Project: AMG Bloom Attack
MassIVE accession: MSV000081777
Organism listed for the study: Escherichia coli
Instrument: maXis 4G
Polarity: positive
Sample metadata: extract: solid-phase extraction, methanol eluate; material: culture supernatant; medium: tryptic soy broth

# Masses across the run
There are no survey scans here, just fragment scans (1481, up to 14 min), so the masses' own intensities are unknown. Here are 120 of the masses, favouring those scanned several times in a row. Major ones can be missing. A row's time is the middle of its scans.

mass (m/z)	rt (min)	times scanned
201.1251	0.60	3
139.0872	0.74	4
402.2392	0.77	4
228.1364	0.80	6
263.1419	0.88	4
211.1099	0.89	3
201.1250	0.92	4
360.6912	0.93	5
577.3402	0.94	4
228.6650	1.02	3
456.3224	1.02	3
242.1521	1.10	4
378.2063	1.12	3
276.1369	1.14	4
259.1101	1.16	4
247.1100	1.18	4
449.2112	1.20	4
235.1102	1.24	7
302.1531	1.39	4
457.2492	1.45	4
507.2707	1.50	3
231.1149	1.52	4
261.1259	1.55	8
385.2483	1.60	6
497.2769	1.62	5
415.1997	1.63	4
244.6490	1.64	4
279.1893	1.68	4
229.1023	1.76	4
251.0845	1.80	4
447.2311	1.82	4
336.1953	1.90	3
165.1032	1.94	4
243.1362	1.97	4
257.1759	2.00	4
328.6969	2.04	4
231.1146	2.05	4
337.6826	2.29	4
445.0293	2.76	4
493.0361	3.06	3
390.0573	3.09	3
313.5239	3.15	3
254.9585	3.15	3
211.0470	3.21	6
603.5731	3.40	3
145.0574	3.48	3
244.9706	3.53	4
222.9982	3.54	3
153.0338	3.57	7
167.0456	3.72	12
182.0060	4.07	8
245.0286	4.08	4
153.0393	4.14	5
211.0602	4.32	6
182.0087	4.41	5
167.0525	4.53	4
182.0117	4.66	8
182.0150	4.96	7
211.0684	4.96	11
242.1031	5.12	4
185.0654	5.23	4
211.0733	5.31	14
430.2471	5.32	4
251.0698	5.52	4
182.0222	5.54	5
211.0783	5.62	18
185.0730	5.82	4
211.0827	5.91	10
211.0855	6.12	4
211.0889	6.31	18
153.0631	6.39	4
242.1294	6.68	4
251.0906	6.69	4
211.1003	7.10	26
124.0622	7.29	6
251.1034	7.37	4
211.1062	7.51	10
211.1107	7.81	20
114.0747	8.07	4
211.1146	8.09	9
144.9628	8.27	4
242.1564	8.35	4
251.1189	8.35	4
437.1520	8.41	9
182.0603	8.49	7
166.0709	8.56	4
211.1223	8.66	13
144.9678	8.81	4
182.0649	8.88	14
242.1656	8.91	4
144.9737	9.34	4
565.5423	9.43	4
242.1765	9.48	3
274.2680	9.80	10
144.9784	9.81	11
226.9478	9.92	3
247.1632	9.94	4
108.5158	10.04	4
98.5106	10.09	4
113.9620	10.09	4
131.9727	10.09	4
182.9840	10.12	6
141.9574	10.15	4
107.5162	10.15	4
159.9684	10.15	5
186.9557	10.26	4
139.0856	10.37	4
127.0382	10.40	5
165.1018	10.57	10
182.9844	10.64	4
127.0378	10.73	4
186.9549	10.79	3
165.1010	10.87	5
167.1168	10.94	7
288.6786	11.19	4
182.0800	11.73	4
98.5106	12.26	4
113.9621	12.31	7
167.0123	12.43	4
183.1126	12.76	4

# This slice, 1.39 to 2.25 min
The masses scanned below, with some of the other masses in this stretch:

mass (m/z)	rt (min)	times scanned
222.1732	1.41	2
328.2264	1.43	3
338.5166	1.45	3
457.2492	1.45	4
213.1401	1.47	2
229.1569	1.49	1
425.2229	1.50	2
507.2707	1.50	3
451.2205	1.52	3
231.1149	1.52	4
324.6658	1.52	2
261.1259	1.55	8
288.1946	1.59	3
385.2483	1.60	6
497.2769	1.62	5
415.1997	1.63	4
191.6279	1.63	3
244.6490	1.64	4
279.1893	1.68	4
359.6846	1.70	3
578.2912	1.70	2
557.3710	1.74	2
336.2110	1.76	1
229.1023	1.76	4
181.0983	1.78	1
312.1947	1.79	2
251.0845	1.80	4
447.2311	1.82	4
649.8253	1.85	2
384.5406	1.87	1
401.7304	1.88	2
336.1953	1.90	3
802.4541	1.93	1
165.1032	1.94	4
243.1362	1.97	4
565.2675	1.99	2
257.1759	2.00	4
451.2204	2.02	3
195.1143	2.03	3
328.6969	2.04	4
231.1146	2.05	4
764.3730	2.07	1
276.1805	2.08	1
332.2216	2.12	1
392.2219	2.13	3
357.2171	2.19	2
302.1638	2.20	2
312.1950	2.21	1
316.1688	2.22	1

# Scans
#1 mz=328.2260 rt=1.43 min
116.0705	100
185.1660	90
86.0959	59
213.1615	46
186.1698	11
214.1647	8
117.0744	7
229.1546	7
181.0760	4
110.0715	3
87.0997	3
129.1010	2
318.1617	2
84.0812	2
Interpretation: Ion C16H30N3O4+, likely [M+H]+ of C16H29N3O4; structure open. Likely class: Carboxylic acids and derivatives.
Peak assignments: m/z 86.0959 C5H12N+ | m/z 116.0705 C5H10NO2+ | m/z 185.1660 C10H21N2O+ (C6H9NO3 lost) | m/z 213.1615 C11H21N2O2+ (C5H9NO2 lost) | m/z 229.1546 C11H21N2O3+ (C5H9NO lost)
Candidates for C16H29N3O4 [M+H]+, with the chance of each: Ile-Val-Pro, CCC(C)C(N)C(=O)NC(C(=O)N1CCCC1C(=O)O)C(C)C (0.10) | Val-Ile-Pro, CCC(C)C(NC(=O)C(N)C(C)C)C(=O)N1CCCC1C(=O)O (0.08) | Leu-Val-Pro, CC(C)CC(N)C(=O)NC(C(=O)N1CCCC1C(=O)O)C(C)C (0.06) | Val-Leu-Pro, CC(C)CC(NC(=O)C(N)C(C)C)C(=O)N1CCCC1C(=O)O (0.04) | not listed (0.72)

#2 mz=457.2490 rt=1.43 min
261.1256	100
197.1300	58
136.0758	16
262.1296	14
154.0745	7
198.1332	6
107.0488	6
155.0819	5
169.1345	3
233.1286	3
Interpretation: Tentatively Mabetailiamide, CC(C)C1NC(=O)C2CCCN2C(=O)C(Cc2ccc(O)cc2)NC(=O)C2CCCN2C1=O or a related isomer (C24H32N4O5, [M+H]+). Likely class: Carboxylic acids and derivatives.
Peak assignments: m/z 107.0488 C7H7O+ | m/z 136.0758 C8H10NO+ | m/z 155.0819 C7H11N2O2+ | m/z 261.1256 C19H17O+ (C5H16N4O4 lost)

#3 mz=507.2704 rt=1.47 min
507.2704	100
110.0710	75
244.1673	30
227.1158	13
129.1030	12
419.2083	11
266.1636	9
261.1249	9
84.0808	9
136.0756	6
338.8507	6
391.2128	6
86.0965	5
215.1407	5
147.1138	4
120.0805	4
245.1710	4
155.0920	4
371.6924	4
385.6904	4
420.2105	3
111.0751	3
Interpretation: Low-mass fragments fit 86.0965 C5H12N+, 84.0808 C5H10N+. Candidate ion formulas, none certain: C26H39N2O8+, score 0.29. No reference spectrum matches.

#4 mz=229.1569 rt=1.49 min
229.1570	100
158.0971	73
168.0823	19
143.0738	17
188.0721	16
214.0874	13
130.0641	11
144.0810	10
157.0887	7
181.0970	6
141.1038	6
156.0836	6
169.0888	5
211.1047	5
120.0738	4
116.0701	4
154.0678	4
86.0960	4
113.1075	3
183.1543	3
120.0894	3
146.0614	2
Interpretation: Candidate ion formulas, none certain: C11H21N2O3+, score 0.24. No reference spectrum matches.

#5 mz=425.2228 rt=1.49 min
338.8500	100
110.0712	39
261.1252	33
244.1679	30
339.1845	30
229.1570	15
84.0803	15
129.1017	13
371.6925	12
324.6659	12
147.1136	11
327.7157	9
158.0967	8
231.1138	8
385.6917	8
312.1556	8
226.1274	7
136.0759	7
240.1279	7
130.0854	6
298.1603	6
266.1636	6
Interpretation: Low-mass fragments fit 158.0967 C11H12N+, 84.0803 C5H10N+. No formula scored well. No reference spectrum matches.

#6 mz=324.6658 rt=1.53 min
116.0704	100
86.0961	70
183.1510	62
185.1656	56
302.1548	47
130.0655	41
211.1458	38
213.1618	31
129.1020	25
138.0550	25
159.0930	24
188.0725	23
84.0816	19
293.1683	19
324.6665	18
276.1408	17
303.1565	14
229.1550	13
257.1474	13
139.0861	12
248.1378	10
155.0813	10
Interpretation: Low-mass fragments fit 116.0704 C5H10NO2+, 86.0961 C5H12N+, 84.0816 C5H10N+. Often a marker: 86.0961 (leucine or isoleucine immonium), 84.0816 (lysine or pipecolate immonium); isomers are possible. No formula scored well. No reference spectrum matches.

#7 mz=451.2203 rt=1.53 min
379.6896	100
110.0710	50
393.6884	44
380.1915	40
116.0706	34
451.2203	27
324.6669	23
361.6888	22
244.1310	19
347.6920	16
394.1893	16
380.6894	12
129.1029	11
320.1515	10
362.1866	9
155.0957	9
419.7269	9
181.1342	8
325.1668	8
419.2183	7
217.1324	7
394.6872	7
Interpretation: Low-mass fragments fit 116.0706 C5H10NO2+. No formula scored well. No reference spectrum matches.

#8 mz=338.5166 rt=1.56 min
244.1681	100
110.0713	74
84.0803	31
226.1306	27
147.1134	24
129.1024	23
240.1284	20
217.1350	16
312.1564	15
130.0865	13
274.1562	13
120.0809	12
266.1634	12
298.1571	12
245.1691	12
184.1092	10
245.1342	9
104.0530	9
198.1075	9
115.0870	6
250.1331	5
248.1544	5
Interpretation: Low-mass fragments fit 120.0809 C8H10N+, 115.0870 C5H11N2O+, 84.0803 C5H10N+. Often a marker: 84.0803 (lysine or pipecolate immonium); isomers are possible. No formula scored well. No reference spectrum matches.

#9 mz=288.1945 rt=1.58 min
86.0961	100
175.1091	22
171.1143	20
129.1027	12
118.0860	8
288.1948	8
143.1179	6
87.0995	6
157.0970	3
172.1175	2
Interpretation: Tentatively Ile-Gly-Val, CCC(C)C(N)C(=O)NCC(=O)NC(C(=O)O)C(C)C or a related isomer (C13H25N3O4, [M+H]+). Likely class: Polypeptides.
Peak assignments: m/z 86.0961 C5H12N+ | m/z 118.0860 C5H12NO2+ (C8H14N2O2 lost) | m/z 129.1027 C6H13N2O+ (C7H13NO3 lost) | m/z 143.1179 C7H15N2O+ (C6H11NO3 lost) | m/z 175.1091 C7H15N2O3+ (C6H11NO lost)

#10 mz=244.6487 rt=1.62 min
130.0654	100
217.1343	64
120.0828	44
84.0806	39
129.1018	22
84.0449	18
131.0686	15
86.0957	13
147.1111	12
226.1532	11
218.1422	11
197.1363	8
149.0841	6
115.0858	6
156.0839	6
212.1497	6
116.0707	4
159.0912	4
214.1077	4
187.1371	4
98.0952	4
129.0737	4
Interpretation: No formula scored well. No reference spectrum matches.

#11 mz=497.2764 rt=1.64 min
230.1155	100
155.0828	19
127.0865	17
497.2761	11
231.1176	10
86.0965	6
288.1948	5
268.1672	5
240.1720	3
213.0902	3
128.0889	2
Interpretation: Tentatively CCC(C)C(NC(=O)C1CCCN1C(=O)CN)C(=O)N1CCCC1C(=O)NC(CC(N)=O)C(=O)O or a related isomer (C22H36N6O7, [M+H]+). Likely class: Polypeptides.
Peak assignments: m/z 86.0965 C5H12N+ | m/z 127.0865 C6H11N2O+ | m/z 288.1948 C18H26NO2+

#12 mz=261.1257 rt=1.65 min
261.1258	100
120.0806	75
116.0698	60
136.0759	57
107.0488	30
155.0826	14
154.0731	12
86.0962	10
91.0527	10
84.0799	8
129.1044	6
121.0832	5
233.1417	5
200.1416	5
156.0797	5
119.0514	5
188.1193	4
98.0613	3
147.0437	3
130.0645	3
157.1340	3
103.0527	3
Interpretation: Candidate ion formulas, none certain: C11H21N2O3S+, score 0.67; C14H17N2O3+, score 0.33. The first would be C11H20N2O3S as [M+H]+. Assuming C11H21N2O3S+: assigned product ions: 157.1340 C8H17N2O+, 156.0797 C11H10N+, 155.0826 C7H11N2O2+, 136.0759 C8H10NO+, 130.0645 C9H8N+, 120.0806 C8H10N+, 119.0514 C5H11OS+, 116.0698 C5H10NO2+, 107.0488 C7H7O+, 103.0527 C8H7+, 98.0613 C5H8NO+, 91.0527 C7H7+, 86.0962 C5H12N+, 84.0799 C5H10N+. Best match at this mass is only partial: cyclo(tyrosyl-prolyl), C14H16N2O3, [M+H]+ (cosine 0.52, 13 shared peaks).

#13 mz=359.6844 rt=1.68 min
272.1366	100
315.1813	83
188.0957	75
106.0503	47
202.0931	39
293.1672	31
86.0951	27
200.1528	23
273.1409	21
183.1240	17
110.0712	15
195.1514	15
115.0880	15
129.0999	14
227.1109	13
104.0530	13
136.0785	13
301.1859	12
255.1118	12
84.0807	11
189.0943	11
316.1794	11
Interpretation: Low-mass fragments fit 86.0951 C5H12N+, 84.0807 C5H10N+. Often a marker: 86.0951 (leucine or isoleucine immonium); isomers are possible. No formula scored well. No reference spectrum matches.

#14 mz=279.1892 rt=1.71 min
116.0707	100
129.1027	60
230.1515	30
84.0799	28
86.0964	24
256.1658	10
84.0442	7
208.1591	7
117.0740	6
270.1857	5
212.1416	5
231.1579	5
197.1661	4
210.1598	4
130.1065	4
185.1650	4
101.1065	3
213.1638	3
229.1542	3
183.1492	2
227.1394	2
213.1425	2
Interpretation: Low-mass fragments fit 116.0707 C5H10NO2+, 86.0964 C5H12N+, 84.0799 C5H10N+. Often a marker: 86.0964 (leucine or isoleucine immonium), 84.0799 (lysine or pipecolate immonium); isomers are possible. Candidate ion formulas, none certain: C12H27N2O5+, score 0.10. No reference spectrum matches.

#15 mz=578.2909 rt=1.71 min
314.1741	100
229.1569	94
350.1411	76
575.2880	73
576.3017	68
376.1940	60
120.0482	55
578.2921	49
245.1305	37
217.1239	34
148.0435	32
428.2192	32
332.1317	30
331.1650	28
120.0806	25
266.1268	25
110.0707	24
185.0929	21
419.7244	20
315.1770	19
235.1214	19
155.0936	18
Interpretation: Ion C24H44N5O9S+, likely [M+H]+ of C24H43N5O9S; structure open.
Peak assignments: m/z 110.0707 C5H8N3+ | m/z 120.0482 C4H10NOS+ | m/z 120.0806 C8H10N+ | m/z 148.0435 C5H10NO2S+ | m/z 185.0929 C8H13N2O3+ | m/z 229.1569 C16H21O+ | m/z 332.1317 C14H22NO8+ | m/z 350.1411 C14H24NO9+
Candidates for C24H43N5O9S [M+H]+, with the chance of each: CC(C)CC(NC(=O)C1CCCN1C(=O)C(CCS(C)=O)NC(=O)C(NC(=O)C(N)C(C)O)C(C)O)C(=O)O (in silico) (0.07) | CCC(C)C(NC(=O)C1CCCN1C(=O)C(CCS(C)=O)NC(=O)C(NC(=O)C(N)C(C)O)C(C)O)C(=O)O (in silico) (0.03) | not listed (0.90)

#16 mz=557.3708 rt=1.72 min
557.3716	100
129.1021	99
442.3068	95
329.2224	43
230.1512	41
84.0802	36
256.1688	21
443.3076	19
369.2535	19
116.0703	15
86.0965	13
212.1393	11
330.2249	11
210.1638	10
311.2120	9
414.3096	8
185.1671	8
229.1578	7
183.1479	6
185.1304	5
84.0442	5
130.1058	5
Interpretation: Low-mass fragments fit 116.0703 C5H10NO2+, 86.0965 C5H12N+, 84.0802 C5H10N+. Often a marker: 84.0802 (lysine or pipecolate immonium); isomers are possible. No formula scored well. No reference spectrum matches.

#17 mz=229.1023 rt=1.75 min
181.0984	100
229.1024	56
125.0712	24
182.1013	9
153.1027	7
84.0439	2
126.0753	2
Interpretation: Ion formula C10H17N2O2S+; adduct and structure open.

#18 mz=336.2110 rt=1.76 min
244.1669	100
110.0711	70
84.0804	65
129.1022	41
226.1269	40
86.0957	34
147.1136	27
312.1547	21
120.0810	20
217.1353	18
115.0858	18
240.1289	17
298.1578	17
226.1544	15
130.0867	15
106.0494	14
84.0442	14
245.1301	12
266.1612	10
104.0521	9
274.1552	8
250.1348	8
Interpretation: Low-mass fragments fit 120.0810 C8H10N+, 115.0858 C5H11N2O+, 106.0494 C3H8NO3+, 86.0957 C5H12N+, 84.0804 C5H10N+. Often a marker: 120.0810 (phenylalanine immonium), 86.0957 (leucine or isoleucine immonium), 84.0804 (lysine or pipecolate immonium); isomers are possible. No formula scored well. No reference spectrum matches.

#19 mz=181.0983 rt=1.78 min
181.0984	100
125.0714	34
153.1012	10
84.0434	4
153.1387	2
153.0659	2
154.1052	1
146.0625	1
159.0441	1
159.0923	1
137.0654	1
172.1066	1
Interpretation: Ion formula C9H13N2O2+; adduct and structure open. A better scan would help confirm this.
Peak assignments: m/z 84.0434 C4H6NO+ (C5H7NO lost) | m/z 125.0714 C6H9N2O+ (C3H4O lost) | m/z 153.0659 C7H9N2O2+ (C2H4 lost) | m/z 153.1012 C8H13N2O+ (CO lost) | m/z 181.0984 C9H13N2O2+ (precursor)

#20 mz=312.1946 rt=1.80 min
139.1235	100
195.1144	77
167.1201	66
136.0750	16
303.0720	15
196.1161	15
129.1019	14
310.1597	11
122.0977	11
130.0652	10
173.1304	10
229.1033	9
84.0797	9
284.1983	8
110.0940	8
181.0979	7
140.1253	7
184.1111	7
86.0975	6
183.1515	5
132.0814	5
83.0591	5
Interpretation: Ion formula probably C15H26N3O4+.

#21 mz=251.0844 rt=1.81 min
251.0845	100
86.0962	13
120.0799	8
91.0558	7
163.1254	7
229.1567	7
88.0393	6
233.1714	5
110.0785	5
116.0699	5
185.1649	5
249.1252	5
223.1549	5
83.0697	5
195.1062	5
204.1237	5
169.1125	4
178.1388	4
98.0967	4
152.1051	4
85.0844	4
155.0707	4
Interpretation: Ion formula probably C10H16N2NaO2S+. Another ion of the same compound would help confirm this.

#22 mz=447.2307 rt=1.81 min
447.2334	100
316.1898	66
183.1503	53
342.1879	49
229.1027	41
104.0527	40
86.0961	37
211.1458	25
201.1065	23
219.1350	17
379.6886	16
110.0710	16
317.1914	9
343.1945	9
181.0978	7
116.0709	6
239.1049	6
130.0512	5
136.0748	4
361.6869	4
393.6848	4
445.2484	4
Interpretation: Low-mass fragments fit 116.0709 C5H10NO2+, 86.0961 C5H12N+. Often a marker: 86.0961 (leucine or isoleucine immonium); isomers are possible. Candidate ion formulas, none certain: C24H35N2O4S+, score 0.27. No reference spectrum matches.

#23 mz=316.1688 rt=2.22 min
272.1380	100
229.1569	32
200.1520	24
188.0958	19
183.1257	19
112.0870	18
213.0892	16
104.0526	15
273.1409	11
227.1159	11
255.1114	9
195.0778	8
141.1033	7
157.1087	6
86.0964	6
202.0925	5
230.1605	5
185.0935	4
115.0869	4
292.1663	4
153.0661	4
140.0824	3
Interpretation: Low-mass fragments fit 141.1033 C7H13N2O+, 86.0964 C5H12N+. Candidate ion formulas, none certain: C17H22N3O3+, score 0.14. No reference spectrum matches.

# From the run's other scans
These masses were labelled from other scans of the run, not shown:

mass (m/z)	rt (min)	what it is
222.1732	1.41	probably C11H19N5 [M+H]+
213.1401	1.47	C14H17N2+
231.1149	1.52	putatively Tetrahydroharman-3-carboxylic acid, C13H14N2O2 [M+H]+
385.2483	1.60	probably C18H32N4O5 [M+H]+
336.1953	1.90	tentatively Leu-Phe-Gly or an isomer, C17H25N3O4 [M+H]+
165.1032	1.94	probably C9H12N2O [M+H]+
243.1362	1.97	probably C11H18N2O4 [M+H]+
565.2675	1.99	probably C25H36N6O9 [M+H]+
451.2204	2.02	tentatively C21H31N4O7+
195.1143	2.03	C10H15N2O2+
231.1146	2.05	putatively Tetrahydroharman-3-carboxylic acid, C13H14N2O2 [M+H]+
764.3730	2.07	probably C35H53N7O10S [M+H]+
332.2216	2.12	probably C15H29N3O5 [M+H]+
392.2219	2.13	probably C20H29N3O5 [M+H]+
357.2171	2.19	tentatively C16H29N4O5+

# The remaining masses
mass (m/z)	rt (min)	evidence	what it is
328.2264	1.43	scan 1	probably C16H29N3O4 [M+H]+
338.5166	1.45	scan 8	not assigned
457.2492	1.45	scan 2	tentatively Mabetailiamide or an isomer, C24H32N4O5 [M+H]+
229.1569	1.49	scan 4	not assigned
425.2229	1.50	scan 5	not assigned
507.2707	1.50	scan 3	not assigned
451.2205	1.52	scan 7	not assigned
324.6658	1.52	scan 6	not assigned
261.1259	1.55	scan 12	not assigned
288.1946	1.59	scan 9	tentatively Ile-Gly-Val or an isomer, C13H25N3O4 [M+H]+
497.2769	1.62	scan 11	tentatively CCC(C)C(NC(=O)C1CCCN1C(=O)CN)C(=O)N1CCCC1C(=O)NC(CC(N)=O)C(=O)O or an isomer, C22H36N6O7 [M+H]+
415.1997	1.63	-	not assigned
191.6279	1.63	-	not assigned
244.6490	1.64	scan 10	not assigned
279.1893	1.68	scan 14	not assigned
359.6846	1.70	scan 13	not assigned
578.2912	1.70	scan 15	probably C24H43N5O9S [M+H]+
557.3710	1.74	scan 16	not assigned
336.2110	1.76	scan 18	not assigned
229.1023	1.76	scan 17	probably C10H17N2O2S+
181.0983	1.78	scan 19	probably C9H13N2O2+
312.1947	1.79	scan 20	tentatively C15H26N3O4+
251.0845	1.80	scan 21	tentatively C10H16N2NaO2S+
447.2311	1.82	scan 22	not assigned
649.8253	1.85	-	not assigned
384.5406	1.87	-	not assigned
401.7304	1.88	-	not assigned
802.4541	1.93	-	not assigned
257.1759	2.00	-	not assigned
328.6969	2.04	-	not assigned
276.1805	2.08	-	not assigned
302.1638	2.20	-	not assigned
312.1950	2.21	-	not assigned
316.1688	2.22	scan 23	not assigned